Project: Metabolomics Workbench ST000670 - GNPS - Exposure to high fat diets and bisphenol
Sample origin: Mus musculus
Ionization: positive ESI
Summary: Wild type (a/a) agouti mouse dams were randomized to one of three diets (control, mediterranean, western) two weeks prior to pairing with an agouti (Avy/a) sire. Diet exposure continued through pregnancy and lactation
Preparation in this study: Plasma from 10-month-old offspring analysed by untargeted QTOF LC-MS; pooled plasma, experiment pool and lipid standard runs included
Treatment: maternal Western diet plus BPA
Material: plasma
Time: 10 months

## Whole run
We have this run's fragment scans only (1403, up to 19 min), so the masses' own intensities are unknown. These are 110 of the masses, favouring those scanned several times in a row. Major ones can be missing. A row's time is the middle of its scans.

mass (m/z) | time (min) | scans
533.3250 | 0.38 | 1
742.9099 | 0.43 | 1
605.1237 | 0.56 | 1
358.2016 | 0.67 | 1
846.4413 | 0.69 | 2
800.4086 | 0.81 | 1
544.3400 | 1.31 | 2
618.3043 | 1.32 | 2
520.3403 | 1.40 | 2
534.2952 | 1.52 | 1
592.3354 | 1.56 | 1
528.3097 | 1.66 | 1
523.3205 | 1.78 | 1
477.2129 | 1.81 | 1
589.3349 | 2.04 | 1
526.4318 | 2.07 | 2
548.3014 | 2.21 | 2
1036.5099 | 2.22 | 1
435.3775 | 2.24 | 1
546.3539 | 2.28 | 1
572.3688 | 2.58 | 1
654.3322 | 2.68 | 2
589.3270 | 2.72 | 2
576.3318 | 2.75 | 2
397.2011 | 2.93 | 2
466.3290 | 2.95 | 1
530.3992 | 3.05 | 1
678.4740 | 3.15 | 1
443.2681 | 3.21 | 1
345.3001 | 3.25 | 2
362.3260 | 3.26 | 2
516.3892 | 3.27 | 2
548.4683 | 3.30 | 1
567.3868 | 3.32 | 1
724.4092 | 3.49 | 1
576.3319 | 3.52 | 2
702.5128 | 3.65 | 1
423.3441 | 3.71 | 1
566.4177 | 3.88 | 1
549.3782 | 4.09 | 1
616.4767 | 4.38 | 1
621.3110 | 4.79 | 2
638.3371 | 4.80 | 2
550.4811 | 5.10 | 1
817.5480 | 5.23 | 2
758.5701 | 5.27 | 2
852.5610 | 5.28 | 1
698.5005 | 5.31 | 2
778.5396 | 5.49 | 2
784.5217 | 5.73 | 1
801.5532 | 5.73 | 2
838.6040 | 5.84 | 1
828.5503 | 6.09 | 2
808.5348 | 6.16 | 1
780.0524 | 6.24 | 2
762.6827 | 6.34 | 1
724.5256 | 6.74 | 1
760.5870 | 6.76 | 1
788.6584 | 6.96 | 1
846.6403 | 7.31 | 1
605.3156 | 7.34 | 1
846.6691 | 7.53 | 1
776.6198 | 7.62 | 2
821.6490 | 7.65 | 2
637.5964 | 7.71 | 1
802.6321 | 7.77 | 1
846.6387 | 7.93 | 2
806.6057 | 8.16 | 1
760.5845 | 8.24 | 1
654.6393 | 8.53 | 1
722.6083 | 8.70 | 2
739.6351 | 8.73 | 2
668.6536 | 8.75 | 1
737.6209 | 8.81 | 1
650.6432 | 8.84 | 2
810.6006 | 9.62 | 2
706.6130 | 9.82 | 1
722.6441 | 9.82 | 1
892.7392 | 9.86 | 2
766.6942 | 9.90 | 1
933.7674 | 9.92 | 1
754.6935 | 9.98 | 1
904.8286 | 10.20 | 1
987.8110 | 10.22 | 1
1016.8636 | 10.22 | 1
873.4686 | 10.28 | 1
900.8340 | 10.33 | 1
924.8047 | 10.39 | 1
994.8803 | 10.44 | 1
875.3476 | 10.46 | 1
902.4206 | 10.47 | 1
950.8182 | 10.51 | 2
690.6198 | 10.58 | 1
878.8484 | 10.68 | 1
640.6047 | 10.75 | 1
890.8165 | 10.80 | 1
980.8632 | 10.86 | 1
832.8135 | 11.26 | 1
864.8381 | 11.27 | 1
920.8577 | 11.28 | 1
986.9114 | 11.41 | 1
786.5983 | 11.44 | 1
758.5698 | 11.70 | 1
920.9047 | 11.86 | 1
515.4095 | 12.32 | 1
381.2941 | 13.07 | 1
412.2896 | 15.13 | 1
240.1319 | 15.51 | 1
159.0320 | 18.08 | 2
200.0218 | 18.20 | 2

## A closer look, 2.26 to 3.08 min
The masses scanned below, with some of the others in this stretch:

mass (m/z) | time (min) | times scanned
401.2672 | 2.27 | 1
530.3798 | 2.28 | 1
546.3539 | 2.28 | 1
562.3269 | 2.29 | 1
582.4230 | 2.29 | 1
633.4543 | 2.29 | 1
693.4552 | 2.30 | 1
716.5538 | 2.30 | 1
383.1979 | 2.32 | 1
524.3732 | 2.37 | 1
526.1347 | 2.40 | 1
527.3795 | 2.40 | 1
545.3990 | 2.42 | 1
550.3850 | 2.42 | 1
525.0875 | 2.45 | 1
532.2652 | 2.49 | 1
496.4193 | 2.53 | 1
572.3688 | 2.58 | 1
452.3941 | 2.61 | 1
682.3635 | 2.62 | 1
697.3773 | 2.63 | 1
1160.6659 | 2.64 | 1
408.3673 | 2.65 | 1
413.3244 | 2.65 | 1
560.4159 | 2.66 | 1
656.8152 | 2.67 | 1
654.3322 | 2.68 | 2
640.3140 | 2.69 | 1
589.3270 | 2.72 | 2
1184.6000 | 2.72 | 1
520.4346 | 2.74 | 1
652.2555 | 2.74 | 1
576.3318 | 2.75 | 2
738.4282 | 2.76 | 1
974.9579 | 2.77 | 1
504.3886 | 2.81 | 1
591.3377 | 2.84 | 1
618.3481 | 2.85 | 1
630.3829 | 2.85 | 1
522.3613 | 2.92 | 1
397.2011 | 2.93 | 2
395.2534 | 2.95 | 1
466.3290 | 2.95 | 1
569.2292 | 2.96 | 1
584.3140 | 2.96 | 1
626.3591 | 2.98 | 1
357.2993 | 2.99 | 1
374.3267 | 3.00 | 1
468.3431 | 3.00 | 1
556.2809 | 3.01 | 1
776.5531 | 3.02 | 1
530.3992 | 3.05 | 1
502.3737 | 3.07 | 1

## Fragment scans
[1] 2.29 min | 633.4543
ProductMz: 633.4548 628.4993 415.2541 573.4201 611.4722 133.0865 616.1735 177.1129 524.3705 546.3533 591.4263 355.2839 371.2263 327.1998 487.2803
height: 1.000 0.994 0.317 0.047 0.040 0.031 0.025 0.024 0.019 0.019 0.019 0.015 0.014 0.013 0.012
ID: Ion formula probably C32H66NaO10+. Another ion of the same compound would help confirm this.

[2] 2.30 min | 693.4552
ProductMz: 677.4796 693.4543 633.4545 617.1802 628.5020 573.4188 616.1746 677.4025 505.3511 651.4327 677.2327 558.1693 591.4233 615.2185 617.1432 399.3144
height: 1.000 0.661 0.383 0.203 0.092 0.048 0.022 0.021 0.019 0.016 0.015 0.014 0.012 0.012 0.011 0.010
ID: Ion formula probably C34H70KO11+. Another ion of the same compound would help confirm this. Much of the strong signal is not assigned to this ion.

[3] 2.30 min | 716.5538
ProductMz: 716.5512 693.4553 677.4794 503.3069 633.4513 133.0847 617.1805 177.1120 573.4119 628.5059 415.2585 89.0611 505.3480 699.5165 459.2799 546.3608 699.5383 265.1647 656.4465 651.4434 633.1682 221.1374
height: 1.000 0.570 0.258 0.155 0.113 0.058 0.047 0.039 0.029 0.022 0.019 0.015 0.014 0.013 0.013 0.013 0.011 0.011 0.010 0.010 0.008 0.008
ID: Ion formula probably C36H78NO12+. This scan alone may not settle the call.

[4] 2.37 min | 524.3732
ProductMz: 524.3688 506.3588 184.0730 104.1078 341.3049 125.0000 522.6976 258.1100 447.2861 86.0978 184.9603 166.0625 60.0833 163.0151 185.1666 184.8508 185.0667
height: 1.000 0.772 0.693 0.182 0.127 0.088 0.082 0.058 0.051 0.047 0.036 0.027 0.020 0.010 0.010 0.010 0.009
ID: lysophosphatidylcholine; LPC 18:0; C26H54NO7P; [M+H]+.
Annotated peaks: 86.0978 = C5H12N+ | 104.1078 = C5H14NO+ | 125.0000 = C2H6O4P+ | 184.0730 = C5H15NO4P+ | 258.1100 = C8H21NO6P+ | 341.3049 = C21H41O3+ (C5H14NO4P lost) | 447.2861 = C23H44O6P+ | 506.3588 = C26H53NO6P+ (H2O lost) | 524.3688 = precursor

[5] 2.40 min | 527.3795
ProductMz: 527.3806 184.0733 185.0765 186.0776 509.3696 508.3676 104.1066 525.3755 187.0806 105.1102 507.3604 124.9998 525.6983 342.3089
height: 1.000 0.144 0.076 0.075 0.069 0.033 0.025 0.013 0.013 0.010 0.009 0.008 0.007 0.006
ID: Neutral losses: H2O to 509.3696. By mass alone: 104.1066 C5H14NO+. Often a marker: 104.1066 (choline); isomers are possible. Candidate ion formulas, none certain: C25H56N2O7P+, score 0.14.

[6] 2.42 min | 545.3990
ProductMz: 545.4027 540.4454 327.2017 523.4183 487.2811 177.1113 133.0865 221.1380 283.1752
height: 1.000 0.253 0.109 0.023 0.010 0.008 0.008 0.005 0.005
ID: Ion formula probably C28H58NaO8+. Another ion of the same compound would help confirm this.

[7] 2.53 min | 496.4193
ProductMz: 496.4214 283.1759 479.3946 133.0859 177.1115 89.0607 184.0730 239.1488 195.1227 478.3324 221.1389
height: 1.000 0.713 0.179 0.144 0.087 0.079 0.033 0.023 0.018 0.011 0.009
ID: Likely formula C26H54O7 ([M+NH4]+, ion C26H58NO7+). Likely class: Organooxygen compounds.
Annotated peaks: 283.1759 = C12H27O7+ | 479.3946 = C26H55O7+ (NH3 lost) | 496.4214 = precursor

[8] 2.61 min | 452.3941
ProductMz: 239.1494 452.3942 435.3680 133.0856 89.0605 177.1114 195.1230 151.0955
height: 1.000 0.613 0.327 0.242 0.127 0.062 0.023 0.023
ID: Likely formula C24H50O6 ([M+NH4]+, ion C24H54NO6+).
Ranked candidates for C24H50O6 [M+NH4]+: CCCCCCCCCCCCCCOCCOCCOCCOCCOCCO 0.43 | CCCCCCCCCCCCC(C)OCCOCCOCCOCCOCCO (in silico) 0.05 | something else 0.52
Annotated peaks: 239.1494 = C10H23O6+ | 435.3680 = C24H51O6+ (NH3 lost) | 452.3942 = precursor

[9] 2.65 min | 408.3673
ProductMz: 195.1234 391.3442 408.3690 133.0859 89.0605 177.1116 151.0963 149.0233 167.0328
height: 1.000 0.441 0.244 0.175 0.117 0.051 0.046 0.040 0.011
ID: Tentatively 2-[2-[2-(2-tetradecoxyethoxy)ethoxy]ethoxy]ethanol, CCCCCCCCCCCCCCOCCOCCOCCOCCO or a related isomer (C22H46O5, [M+NH4]+).
Annotated peaks: 151.0963 = C6H15O4+ | 195.1234 = C8H19O5+ | 391.3442 = C22H47O5+ (NH3 lost) | 408.3690 = precursor

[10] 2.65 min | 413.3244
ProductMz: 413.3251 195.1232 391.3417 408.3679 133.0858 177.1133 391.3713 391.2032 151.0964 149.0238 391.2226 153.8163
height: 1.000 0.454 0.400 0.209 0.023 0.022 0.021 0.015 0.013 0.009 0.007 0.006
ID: Elutes with scan 9, and the two masses fit one molecule, C22H46O5, as [M+NH4]+ there and [M+Na]+ here. The ion is then C22H46NaO5+.

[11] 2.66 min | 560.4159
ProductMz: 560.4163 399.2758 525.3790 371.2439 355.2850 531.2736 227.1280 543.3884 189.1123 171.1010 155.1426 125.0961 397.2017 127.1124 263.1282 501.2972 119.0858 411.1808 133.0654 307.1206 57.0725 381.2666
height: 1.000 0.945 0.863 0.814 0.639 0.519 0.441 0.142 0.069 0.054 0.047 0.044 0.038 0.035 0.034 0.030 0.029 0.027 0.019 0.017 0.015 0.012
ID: Ion formula probably C30H58NO8+.
Annotated peaks: 125.0961 = C8H13O+ | 155.1426 = C10H19O+ | 171.1010 = C9H15O3+ | 189.1123 = C9H17O4+ | 227.1280 = C12H19O4+ | 355.2850 = C21H39O4+ | 371.2439 = C20H35O6+ (C10H23NO2 lost) | 399.2758 = C22H39O6+ (C8H19NO2 lost) | 525.3790 = C30H53O7+ (H2O + NH3 lost) | 543.3884 = C30H55O8+ (NH3 lost) | 560.4163 = precursor

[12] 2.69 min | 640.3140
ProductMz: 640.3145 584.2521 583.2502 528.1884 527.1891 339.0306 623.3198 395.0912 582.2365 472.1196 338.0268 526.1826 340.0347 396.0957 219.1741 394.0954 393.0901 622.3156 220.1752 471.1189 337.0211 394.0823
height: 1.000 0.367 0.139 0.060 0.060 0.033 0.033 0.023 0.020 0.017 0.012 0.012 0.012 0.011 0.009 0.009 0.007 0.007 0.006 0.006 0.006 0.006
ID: Neutral losses: C4H8 to 584.2521. Candidate ion formulas, none certain: C35H46NO10+, score 0.16.

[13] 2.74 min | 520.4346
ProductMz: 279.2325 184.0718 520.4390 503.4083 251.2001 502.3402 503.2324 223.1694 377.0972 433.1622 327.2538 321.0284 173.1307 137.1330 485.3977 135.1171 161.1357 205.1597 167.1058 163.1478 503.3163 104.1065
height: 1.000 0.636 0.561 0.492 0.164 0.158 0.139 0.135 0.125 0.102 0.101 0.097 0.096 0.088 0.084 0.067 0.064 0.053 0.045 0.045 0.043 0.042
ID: Neutral losses: NH3 to 503.4083. By mass alone: 137.1330 C10H17+, 135.1171 C10H15+.

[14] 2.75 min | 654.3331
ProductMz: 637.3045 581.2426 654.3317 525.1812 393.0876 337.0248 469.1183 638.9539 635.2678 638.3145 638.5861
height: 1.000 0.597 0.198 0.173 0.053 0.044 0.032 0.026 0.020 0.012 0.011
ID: Tentatively CC(C)(C)c1ccc(OP2(=O)OCC3(CO2)COP(=O)(Oc2ccc(C(C)(C)C)cc2C(C)(C)C)OC3)c(C(C)(C)C)c1 (C33H50O8P2, [M+NH4]+).
Ranked candidates for C33H50O8P2 [M+NH4]+: CC(C)(C)c1ccc(OP2(=O)OCC3(CO2)COP(=O)(Oc2ccc(C(C)(C)C)cc2C(C)(C)C)OC3)c(C(C)(C)C)c1 0.63 | something else 0.37
Annotated peaks: 393.0876 = C15H23O8P2+ | 525.1812 = C25H35O8P2+ (C8H19N lost) | 581.2426 = C29H43O8P2+ (C4H11N lost) | 637.3045 = C33H51O8P2+ (NH3 lost) | 654.3317 = precursor

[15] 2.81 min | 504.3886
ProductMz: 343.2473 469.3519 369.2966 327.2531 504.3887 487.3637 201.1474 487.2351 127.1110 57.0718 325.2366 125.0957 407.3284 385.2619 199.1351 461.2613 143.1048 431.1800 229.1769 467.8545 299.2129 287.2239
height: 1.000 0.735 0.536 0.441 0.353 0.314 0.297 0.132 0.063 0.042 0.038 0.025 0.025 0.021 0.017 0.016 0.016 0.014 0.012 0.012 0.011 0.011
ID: Neutral losses: NH3 to 487.3637, H2O + NH3 to 469.3519.

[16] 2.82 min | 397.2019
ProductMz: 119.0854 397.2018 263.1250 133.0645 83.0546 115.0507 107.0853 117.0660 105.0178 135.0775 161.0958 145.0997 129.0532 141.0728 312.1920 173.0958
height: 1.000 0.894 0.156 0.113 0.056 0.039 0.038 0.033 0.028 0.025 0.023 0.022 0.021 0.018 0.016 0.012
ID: The ion is C24H29O5+.
Ranked candidates for C24H30O6 [M+H-H2O]+: Dimethyldibenzylidene sorbitol, Cc1ccc(C2OC3COC(c4ccc(C)c(C)c4)OC3C(C(O)CO)O2)cc1C 0.21 | Cc1ccc(C)c(C2OC3COC(c4cc(C)ccc4C)OC3C(C(O)CO)O2)c1 0.04 | something else 0.75
Annotated peaks: 119.0854 = C9H11+ | 133.0645 = C9H9O+ | 397.2018 = precursor

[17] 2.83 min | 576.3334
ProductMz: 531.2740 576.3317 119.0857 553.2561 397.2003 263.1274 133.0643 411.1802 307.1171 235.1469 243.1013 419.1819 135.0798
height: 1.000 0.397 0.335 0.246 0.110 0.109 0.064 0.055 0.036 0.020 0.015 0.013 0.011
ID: Neutral losses: C2H7N to 531.2740. By mass alone: 119.0857 C9H11+. Candidate ion formulas, none certain: C35H46NO6+, score 0.21.

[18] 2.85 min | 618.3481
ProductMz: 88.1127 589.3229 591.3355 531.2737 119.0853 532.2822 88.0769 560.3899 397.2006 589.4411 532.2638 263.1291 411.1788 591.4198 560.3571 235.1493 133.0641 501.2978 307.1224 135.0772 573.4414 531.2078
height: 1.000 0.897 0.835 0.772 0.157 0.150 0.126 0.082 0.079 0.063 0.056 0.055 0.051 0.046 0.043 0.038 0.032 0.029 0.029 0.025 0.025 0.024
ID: Neutral losses: HCN to 591.3355. By mass alone: 119.0853 C9H11+, 88.1127 C5H14N+, 88.0769 C4H10NO+.

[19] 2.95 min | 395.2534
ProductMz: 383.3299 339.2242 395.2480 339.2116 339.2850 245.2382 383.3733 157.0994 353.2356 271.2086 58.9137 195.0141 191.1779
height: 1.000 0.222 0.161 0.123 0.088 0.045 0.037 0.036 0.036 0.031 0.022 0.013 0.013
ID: Ion formula probably C21H40KO4+. Another ion of the same compound would help confirm this. Much of the strong signal is not assigned to this ion.

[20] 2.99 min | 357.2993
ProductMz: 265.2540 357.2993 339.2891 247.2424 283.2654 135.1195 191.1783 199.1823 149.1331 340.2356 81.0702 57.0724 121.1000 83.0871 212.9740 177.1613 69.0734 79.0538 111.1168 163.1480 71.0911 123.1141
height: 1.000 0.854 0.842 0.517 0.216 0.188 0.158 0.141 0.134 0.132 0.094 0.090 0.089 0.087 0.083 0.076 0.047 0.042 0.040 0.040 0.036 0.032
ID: Tentative: MG 18:1 (C21H40O4, [M+H]+).
Annotated peaks: 79.0538 = C6H7+ | 81.0702 = C6H9+ | 111.1168 = C8H15+ | 149.1331 = C11H17+ | 163.1480 = C12H19+ | 191.1783 = C14H23+ | 247.2424 = C18H31+ | 265.2540 = C18H33O+ (C3H8O3 lost) | 283.2654 = C18H35O2+ (C3H6O2 lost) | 339.2891 = C21H39O3+ (H2O lost) | 357.2993 = precursor

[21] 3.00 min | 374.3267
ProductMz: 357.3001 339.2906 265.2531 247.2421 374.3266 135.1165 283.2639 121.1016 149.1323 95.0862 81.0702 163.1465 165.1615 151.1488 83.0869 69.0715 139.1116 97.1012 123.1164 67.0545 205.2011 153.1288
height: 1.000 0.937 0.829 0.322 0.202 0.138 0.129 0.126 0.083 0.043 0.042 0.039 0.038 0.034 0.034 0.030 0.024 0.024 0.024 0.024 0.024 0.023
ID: Elutes with scan 20, and together they fit one molecule, C21H40O4, as [M+H]+ there and [M+NH4]+ here. [M+NH4]+ of MG 18:1, C21H40O4.
Annotated peaks: 81.0702 = C6H9+ | 95.0862 = C7H11+ | 121.1016 = C9H13+ | 135.1165 = C10H15+ | 149.1323 = C11H17+ | 247.2421 = C18H31+ | 265.2531 = C18H33O+ | 283.2639 = C18H35O2+ (C3H9NO2 lost) | 339.2906 = C21H39O3+ (H2O + NH3 lost) | 357.3001 = C21H41O4+ (NH3 lost) | 374.3266 = precursor

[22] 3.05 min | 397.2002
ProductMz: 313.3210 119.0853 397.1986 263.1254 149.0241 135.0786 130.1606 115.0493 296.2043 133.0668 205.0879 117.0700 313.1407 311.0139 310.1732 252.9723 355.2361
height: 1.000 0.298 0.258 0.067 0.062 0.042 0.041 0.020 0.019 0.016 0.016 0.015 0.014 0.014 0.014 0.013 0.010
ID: The ion is C24H29O5+. This scan alone may not settle the call. Much of the strong signal is not assigned to this ion.

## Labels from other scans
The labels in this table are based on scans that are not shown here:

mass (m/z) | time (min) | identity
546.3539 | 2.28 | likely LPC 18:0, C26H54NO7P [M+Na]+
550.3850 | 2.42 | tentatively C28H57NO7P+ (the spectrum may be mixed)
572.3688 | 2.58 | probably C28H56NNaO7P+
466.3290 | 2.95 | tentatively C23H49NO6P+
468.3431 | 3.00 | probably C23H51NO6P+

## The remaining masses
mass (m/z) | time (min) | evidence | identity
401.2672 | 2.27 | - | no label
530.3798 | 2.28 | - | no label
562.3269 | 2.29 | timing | probably [M+K]+ of the molecule that gives 524.3732 (LPC 18:0)
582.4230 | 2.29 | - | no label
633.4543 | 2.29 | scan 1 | tentatively C32H66NaO10+
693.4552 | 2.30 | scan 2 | tentatively C34H70KO11+ (the spectrum may be mixed)
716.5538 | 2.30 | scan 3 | tentatively C36H78NO12+
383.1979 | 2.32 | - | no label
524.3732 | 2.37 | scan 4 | LPC 18:0, C26H54NO7P [M+H]+
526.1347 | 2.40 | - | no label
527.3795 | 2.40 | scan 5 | no label
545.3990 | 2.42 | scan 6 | tentatively C28H58NaO8+
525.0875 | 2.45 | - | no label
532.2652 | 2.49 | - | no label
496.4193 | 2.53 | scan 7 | probably C26H54O7 [M+NH4]+, in a PEG-type series, so probably a contaminant
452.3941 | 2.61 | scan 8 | probably C24H50O6 [M+NH4]+, in a PEG-type series, so probably a contaminant
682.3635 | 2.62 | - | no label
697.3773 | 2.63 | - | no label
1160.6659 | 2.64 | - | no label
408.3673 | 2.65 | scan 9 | tentatively 2-[2-[2-(2-tetradecoxyethoxy)ethoxy]ethoxy]ethanol or an isomer, C22H46O5 [M+NH4]+, usually a lab contaminant
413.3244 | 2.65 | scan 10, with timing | probably [M+Na]+ of the molecule that gives 408.3673 (C22H46O5), usually a lab contaminant
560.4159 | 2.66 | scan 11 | tentatively C30H58NO8+
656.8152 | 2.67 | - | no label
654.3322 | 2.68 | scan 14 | tentatively CC(C)(C)c1ccc(OP2(=O)OCC3(CO2)COP(=O)(Oc2ccc(C(C)(C)C)cc2C(C)(C)C)OC3)c(C(C)(C)C)c1, C33H50O8P2 [M+NH4]+, usually a lab contaminant
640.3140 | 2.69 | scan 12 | no label
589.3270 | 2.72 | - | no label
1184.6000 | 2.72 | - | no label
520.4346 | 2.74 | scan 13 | no label
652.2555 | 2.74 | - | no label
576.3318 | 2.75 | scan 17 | no label
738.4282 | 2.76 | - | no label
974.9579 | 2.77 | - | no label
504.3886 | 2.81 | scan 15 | no label
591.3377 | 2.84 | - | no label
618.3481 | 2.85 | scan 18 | no label
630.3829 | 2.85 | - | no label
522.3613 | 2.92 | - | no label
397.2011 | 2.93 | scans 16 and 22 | C24H29O5+
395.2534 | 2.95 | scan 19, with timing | probably [M+K]+ of the molecule that gives 374.3267 (MG 18:1)
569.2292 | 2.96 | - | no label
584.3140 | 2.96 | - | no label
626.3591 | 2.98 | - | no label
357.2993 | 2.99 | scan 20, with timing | probably [M+H]+ of the molecule that gives 374.3267 (MG 18:1)
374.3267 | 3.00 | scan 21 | MG 18:1, C21H40O4 [M+NH4]+
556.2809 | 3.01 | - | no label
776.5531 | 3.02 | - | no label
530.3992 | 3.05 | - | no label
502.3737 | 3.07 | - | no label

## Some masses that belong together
- At 2.37 min, 2 masses probably come from one molecule, LPC 18:0 (C26H54NO7P): 524.3732 [M+H]+ and 562.3269 [M+K]+.
- At 2.65 min, 2 masses probably come from one molecule, tentatively 2-[2-[2-(2-tetradecoxyethoxy)ethoxy]ethoxy]ethanol or an isomer (C22H46O5), usually a lab contaminant: 408.3673 [M+NH4]+ and 413.3244 [M+Na]+.
- At 3.00 min, 3 masses probably come from one molecule, MG 18:1 (C21H40O4): 374.3267 [M+NH4]+, 357.2993 [M+H]+ and 395.2534 [M+K]+.